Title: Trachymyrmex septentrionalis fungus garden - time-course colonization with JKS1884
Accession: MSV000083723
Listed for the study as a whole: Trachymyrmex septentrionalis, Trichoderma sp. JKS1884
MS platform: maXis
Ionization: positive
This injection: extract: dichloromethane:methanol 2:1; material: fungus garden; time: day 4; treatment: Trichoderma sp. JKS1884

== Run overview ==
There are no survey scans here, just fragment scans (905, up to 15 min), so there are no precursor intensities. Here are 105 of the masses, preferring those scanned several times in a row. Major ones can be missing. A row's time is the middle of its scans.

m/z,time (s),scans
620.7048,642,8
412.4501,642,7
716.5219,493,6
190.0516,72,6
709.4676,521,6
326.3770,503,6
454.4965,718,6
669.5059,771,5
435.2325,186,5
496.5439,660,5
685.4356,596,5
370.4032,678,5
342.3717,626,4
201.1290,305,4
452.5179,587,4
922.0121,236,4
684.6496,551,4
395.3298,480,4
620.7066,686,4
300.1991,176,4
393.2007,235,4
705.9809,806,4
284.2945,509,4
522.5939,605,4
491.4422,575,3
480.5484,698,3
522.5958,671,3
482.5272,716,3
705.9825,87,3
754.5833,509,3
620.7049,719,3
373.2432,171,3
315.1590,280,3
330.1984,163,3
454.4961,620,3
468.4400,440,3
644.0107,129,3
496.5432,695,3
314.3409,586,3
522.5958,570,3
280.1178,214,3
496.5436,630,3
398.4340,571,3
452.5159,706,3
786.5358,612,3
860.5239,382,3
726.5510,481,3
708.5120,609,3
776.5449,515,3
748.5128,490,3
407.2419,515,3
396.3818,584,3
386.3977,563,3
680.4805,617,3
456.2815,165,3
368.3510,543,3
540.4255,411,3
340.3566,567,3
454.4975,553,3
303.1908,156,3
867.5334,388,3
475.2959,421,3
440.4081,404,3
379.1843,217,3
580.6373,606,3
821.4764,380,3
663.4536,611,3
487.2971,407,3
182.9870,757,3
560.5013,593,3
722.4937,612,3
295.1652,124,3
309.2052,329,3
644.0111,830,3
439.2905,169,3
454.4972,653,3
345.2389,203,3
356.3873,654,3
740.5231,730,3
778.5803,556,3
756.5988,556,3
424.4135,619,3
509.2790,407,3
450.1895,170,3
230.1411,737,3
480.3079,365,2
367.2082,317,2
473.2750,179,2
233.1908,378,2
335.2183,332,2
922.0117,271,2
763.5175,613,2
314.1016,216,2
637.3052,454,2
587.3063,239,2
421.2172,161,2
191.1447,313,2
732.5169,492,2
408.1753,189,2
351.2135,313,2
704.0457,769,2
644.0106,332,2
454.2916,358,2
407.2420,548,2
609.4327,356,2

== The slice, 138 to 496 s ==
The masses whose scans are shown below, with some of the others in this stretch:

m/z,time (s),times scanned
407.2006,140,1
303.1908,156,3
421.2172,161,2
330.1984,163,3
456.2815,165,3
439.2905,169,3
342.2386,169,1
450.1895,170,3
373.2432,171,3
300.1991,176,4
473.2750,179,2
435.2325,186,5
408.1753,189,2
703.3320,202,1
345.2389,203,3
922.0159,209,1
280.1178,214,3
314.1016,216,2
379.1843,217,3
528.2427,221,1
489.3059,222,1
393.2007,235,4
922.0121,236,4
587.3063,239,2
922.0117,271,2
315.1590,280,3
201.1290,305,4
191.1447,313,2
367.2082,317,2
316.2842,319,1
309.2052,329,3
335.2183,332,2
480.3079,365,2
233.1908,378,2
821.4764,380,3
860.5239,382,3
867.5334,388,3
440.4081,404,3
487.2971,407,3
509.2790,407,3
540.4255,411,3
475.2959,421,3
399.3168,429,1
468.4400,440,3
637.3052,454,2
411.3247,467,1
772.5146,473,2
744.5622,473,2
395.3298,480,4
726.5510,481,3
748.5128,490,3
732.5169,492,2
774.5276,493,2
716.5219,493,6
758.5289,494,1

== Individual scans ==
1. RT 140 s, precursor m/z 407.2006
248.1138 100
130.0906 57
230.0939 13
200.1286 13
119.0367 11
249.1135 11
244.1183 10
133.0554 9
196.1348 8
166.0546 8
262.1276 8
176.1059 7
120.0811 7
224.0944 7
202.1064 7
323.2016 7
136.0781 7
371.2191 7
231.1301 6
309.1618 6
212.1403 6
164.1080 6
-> Small ions: 120.0811 C8H10N+.

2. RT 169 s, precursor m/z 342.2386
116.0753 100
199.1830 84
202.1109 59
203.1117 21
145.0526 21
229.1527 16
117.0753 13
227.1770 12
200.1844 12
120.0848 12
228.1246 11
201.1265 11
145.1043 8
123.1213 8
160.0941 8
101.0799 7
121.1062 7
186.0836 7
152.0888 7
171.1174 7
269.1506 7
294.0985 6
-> Ion formula probably C17H32N3O4+. Much of the strong signal is not assigned to this ion.

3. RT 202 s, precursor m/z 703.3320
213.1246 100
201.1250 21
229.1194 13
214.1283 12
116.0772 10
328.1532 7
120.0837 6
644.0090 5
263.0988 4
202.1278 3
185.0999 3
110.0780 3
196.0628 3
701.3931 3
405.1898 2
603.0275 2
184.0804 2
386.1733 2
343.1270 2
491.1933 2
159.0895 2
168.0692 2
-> Ion C33H47N6O11+, likely [M+H]+ of C33H46N6O11; structure open.
Fragment ions: m/z 328.1532 C14H22N3O6+; m/z 213.1246 C10H17N2O3+; m/z 201.1250 C9H17N2O3+

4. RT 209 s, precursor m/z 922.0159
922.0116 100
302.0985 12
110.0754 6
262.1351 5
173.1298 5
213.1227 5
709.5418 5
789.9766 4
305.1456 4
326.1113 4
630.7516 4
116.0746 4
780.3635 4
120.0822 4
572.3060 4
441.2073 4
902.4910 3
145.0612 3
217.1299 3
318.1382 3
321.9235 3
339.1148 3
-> Mass differences fit C5H8O4 to 789.9766. Small ions: 145.0612 C5H9N2O3+, 120.0822 C8H10N+. Commonly read as 120.0822 (phenylalanine immonium), though other structures fit.

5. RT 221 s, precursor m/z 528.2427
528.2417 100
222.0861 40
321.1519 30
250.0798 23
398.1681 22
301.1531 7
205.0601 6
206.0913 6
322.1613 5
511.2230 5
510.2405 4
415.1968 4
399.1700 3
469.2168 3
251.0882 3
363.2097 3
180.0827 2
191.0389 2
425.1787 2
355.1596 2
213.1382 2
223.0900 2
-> Ion C24H35N5NaO7+, likely [M+Na]+ of C24H35N5O7; structure open.
Fragment ions: m/z 528.2417 C24H35N5NaO7+ precursor; m/z 415.1968 C19H28N4NaO5+; m/z 222.0861 C8H13N3NaO3+; m/z 213.1382 C12H18N2Na+; m/z 206.0913 C8H13N3NaO2+; m/z 205.0601 C8H10N2NaO3+; m/z 180.0827 C13H10N+

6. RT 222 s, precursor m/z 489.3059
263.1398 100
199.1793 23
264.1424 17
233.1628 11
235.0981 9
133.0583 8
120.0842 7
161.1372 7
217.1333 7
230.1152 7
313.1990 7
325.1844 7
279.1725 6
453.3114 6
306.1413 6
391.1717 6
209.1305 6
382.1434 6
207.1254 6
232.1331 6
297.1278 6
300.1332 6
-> Ion formula probably C26H41N4O5+.
Fragment ions: m/z 279.1725 C15H23N2O3+; m/z 263.1398 C14H19N2O3+; m/z 233.1628 C9H21N4O3+; m/z 230.1152 C9H16N3O4+; m/z 217.1333 C13H17N2O+; m/z 209.1305 C11H17N2O2+; m/z 207.1254 C10H15N4O+

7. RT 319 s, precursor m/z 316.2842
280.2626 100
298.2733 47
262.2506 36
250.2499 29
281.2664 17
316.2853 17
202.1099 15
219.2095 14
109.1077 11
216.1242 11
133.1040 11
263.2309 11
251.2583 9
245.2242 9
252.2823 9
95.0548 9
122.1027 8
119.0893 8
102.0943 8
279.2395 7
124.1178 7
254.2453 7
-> Ion formula probably C18H38NO3+. This scan alone may not settle the call.

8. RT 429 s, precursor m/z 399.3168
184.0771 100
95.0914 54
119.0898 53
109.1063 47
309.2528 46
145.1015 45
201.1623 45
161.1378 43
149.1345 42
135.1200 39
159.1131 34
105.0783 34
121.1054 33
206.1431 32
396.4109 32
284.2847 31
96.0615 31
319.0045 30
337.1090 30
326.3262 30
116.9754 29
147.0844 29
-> Small ions: 145.1015 C11H13+.

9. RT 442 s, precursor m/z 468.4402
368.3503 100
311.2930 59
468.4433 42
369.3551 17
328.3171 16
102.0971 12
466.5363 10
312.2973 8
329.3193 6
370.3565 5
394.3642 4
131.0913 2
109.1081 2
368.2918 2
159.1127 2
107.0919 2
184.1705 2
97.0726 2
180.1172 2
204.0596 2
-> The ion is C29H58NO3+. This scan alone may not settle the call.

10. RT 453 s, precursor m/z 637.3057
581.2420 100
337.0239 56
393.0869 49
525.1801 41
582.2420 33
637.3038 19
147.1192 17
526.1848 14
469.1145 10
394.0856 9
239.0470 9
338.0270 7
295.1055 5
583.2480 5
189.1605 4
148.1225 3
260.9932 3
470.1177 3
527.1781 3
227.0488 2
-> Ion formula probably C33H51O8P2+.
Fragment ions: m/z 637.3038 C33H51O8P2+ precursor; m/z 581.2420 C29H43O8P2+ loss of C4H8; m/z 525.1801 C25H35O8P2+; m/z 393.0869 C15H23O8P2+
Ranked candidates for C33H50O8P2 [M+H]+: CC(C)(C)c1ccc(OP2(=O)OCC3(CO2)COP(=O)(Oc2ccc(C(C)(C)C)cc2C(C)(C)C)OC3)c(C(C)(C)C)c1: 0.47; other: 0.53

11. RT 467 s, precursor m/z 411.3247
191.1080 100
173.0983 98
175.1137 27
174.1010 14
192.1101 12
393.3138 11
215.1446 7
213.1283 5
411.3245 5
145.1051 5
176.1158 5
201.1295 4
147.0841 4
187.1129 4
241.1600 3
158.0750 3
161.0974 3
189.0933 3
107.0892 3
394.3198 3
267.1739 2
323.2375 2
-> The ion is C28H43O2+. This scan alone may not settle the call.

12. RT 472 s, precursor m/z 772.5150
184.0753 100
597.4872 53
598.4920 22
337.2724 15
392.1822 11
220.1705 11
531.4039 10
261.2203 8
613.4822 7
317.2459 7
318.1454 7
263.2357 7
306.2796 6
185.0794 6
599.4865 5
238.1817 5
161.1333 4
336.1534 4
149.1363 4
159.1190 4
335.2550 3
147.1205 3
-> Likely the lipid PS 35:3 (C41H74NO10P, [M+H]+).
Fragment ions: m/z 531.4039 C33H55O5+; m/z 306.2796 C20H36NO+; m/z 238.1817 C14H24NO2+; m/z 220.1705 C14H22NO+; m/z 184.0753 C5H15NO4P+; m/z 161.1333 C12H17+

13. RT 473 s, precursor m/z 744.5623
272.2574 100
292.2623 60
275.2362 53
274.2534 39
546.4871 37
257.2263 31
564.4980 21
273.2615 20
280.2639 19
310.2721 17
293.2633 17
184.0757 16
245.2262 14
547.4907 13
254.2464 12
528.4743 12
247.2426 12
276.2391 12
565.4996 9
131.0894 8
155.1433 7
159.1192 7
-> The ion is C41H78NO10+.

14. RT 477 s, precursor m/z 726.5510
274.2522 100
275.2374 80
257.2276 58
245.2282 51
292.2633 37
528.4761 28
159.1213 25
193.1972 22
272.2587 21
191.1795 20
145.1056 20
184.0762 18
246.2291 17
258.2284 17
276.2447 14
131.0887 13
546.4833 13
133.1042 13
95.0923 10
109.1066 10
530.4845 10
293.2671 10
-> Ion C41H76NO9+, likely [M+H]+ of C41H75NO9; structure open.
Fragment ions: m/z 546.4833 C39H62O+•; m/z 292.2633 C19H34NO+; m/z 276.2447 C19H32O+•; m/z 275.2374 C19H31O+; m/z 272.2587 C16H34NO2+; m/z 257.2276 C19H29+; m/z 245.2282 C18H29+; m/z 193.1972 C14H25+; m/z 191.1795 C14H23+; m/z 184.0762 C12H10NO+

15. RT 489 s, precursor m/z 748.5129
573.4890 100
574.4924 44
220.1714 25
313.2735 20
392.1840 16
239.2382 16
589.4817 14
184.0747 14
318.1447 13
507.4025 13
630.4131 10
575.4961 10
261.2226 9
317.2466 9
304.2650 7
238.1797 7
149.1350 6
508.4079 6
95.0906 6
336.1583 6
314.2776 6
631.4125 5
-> Ion C39H75NO10P+, likely [M+H]+ of C39H74NO10P; structure open.
Fragment ions: m/z 631.4125 C37H60O6P+; m/z 630.4131 C33H61NO8P+; m/z 589.4817 C37H65O5+; m/z 573.4890 C37H65O4+; m/z 392.1840 C17H31NO7P+; m/z 336.1583 C14H27NO6P+; m/z 313.2735 C19H37O3+; m/z 304.2650 C20H34NO+; m/z 261.2226 C18H29O+; m/z 239.2382 C16H31O+; m/z 220.1714 C14H22NO+; m/z 184.0747 C5H15NO4P+

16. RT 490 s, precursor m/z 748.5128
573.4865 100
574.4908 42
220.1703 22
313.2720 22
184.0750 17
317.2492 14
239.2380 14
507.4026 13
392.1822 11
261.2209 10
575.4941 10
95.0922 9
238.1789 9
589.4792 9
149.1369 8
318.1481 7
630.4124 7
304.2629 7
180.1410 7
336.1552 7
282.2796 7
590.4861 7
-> Ion C39H75NO10P+, likely [M+H]+ of C39H74NO10P; structure open.
Fragment ions: m/z 630.4124 C33H61NO8P+; m/z 589.4792 C37H66O3P+; m/z 318.1481 C14H25NO5P+; m/z 317.2492 C21H33O2+; m/z 282.2796 C18H36NO+; m/z 261.2209 C18H29O+; m/z 239.2380 C16H31O+; m/z 220.1703 C14H22NO+; m/z 184.0750 C5H15NO4P+

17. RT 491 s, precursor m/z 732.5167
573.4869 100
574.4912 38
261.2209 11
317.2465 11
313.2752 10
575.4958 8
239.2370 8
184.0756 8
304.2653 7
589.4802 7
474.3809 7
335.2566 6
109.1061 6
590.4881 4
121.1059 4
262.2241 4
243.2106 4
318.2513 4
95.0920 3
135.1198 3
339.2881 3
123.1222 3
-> Ion formula probably C39H75NO9P+.
Fragment ions: m/z 589.4802 C37H66O3P+; m/z 573.4869 C37H65O4+; m/z 474.3809 C26H52NO6+; m/z 313.2752 C19H37O3+; m/z 304.2653 C20H34NO+; m/z 261.2209 C18H29O+; m/z 239.2370 C16H31O+; m/z 184.0756 C12H10NO+

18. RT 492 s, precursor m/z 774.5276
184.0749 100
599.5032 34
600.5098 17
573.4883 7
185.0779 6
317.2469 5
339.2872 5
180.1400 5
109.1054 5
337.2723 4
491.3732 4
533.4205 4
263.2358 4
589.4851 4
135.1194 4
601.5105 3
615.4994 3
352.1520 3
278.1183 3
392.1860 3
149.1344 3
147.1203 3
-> Ion C41H77NO10P+, likely [M+H]+ of C41H76NO10P; structure open.
Fragment ions: m/z 599.5032 C39H67O4+; m/z 573.4883 C37H65O4+; m/z 533.4205 C33H57O5+; m/z 491.3732 C30H51O5+; m/z 184.0749 C5H15NO4P+; m/z 180.1400 C11H18NO+

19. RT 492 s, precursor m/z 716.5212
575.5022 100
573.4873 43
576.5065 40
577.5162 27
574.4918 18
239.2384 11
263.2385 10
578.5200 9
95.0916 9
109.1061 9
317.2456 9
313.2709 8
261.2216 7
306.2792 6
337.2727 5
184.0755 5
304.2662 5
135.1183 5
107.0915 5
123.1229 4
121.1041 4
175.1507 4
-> The ion is C39H75NO8P+. Likely class: Glycerophospholipids.
Fragment ions: m/z 573.4873 C37H65O4+; m/z 306.2792 C20H36NO+; m/z 304.2662 C20H34NO+; m/z 263.2385 C18H31O+; m/z 261.2216 C18H29O+; m/z 239.2384 C16H31O+; m/z 135.1183 C10H15+

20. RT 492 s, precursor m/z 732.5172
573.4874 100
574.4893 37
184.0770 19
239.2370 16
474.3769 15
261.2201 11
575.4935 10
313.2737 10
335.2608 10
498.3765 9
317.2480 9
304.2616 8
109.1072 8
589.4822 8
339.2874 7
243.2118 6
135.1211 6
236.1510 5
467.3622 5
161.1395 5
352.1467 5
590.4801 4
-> Ion formula probably C39H75NO9P+.
Fragment ions: m/z 590.4801 C36H64NO5+; m/z 589.4822 C37H65O5+; m/z 573.4874 C37H65O4+; m/z 498.3765 C28H53NO4P+; m/z 335.2608 C21H35O3+; m/z 317.2480 C21H33O2+; m/z 313.2737 C19H37O3+; m/z 243.2118 C18H27+; m/z 239.2370 C16H31O+; m/z 236.1510 C10H22NO5+; m/z 184.0770 C12H10NO+

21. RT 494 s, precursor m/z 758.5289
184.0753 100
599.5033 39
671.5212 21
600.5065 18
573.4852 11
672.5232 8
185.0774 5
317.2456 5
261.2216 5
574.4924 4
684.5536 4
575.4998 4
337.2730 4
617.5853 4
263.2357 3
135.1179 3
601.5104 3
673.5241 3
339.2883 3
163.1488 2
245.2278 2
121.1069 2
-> Ion formula probably C41H77NO9P+.
Fragment ions: m/z 599.5033 C39H67O4+; m/z 261.2216 C18H29O+; m/z 184.0753 C5H15NO4P+

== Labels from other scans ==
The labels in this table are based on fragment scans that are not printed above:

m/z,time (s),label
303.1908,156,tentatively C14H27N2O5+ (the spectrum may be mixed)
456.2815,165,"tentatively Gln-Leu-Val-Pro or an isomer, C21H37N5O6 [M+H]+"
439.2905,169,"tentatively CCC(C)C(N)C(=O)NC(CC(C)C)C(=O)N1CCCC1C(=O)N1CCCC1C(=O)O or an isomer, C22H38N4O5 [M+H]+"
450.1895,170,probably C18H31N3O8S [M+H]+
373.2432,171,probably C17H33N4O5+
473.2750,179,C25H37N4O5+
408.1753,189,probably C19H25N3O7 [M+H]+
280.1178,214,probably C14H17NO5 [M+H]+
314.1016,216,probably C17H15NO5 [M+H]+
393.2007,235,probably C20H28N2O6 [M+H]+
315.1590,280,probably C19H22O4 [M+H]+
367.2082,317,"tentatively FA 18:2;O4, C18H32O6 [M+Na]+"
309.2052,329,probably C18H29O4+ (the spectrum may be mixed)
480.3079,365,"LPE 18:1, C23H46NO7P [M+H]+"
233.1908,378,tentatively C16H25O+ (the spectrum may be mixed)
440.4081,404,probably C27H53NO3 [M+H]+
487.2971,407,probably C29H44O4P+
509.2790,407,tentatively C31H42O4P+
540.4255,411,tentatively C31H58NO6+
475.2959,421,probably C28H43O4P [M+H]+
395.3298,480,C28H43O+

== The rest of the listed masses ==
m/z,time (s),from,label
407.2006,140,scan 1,unknown
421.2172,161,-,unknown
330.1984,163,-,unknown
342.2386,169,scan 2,tentatively C17H32N3O4+ (the spectrum may be mixed)
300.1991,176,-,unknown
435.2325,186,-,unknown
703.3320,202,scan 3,probably C33H46N6O11 [M+H]+
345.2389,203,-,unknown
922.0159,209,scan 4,unknown
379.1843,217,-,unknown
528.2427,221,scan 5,probably C24H35N5O7 [M+Na]+
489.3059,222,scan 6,tentatively C26H41N4O5+
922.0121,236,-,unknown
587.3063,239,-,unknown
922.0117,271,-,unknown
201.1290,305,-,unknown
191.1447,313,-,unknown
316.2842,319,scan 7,tentatively C18H38NO3+
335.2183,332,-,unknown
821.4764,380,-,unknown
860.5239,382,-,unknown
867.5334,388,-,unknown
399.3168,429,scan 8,unknown
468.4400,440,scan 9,probably C29H58NO3+
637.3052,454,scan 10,tentatively C33H51O8P2+
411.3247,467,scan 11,probably C28H43O2+
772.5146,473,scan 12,"likely PS 35:3, C41H74NO10P [M+H]+"
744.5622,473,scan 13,probably C41H78NO10+
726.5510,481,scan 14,probably C41H75NO9 [M+H]+
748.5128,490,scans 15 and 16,probably C39H74NO10P [M+H]+
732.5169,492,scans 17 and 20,tentatively C39H75NO9P+
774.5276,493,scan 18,probably C41H76NO10P [M+H]+
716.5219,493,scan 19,C39H75NO8P+
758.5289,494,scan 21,tentatively C41H77NO9P+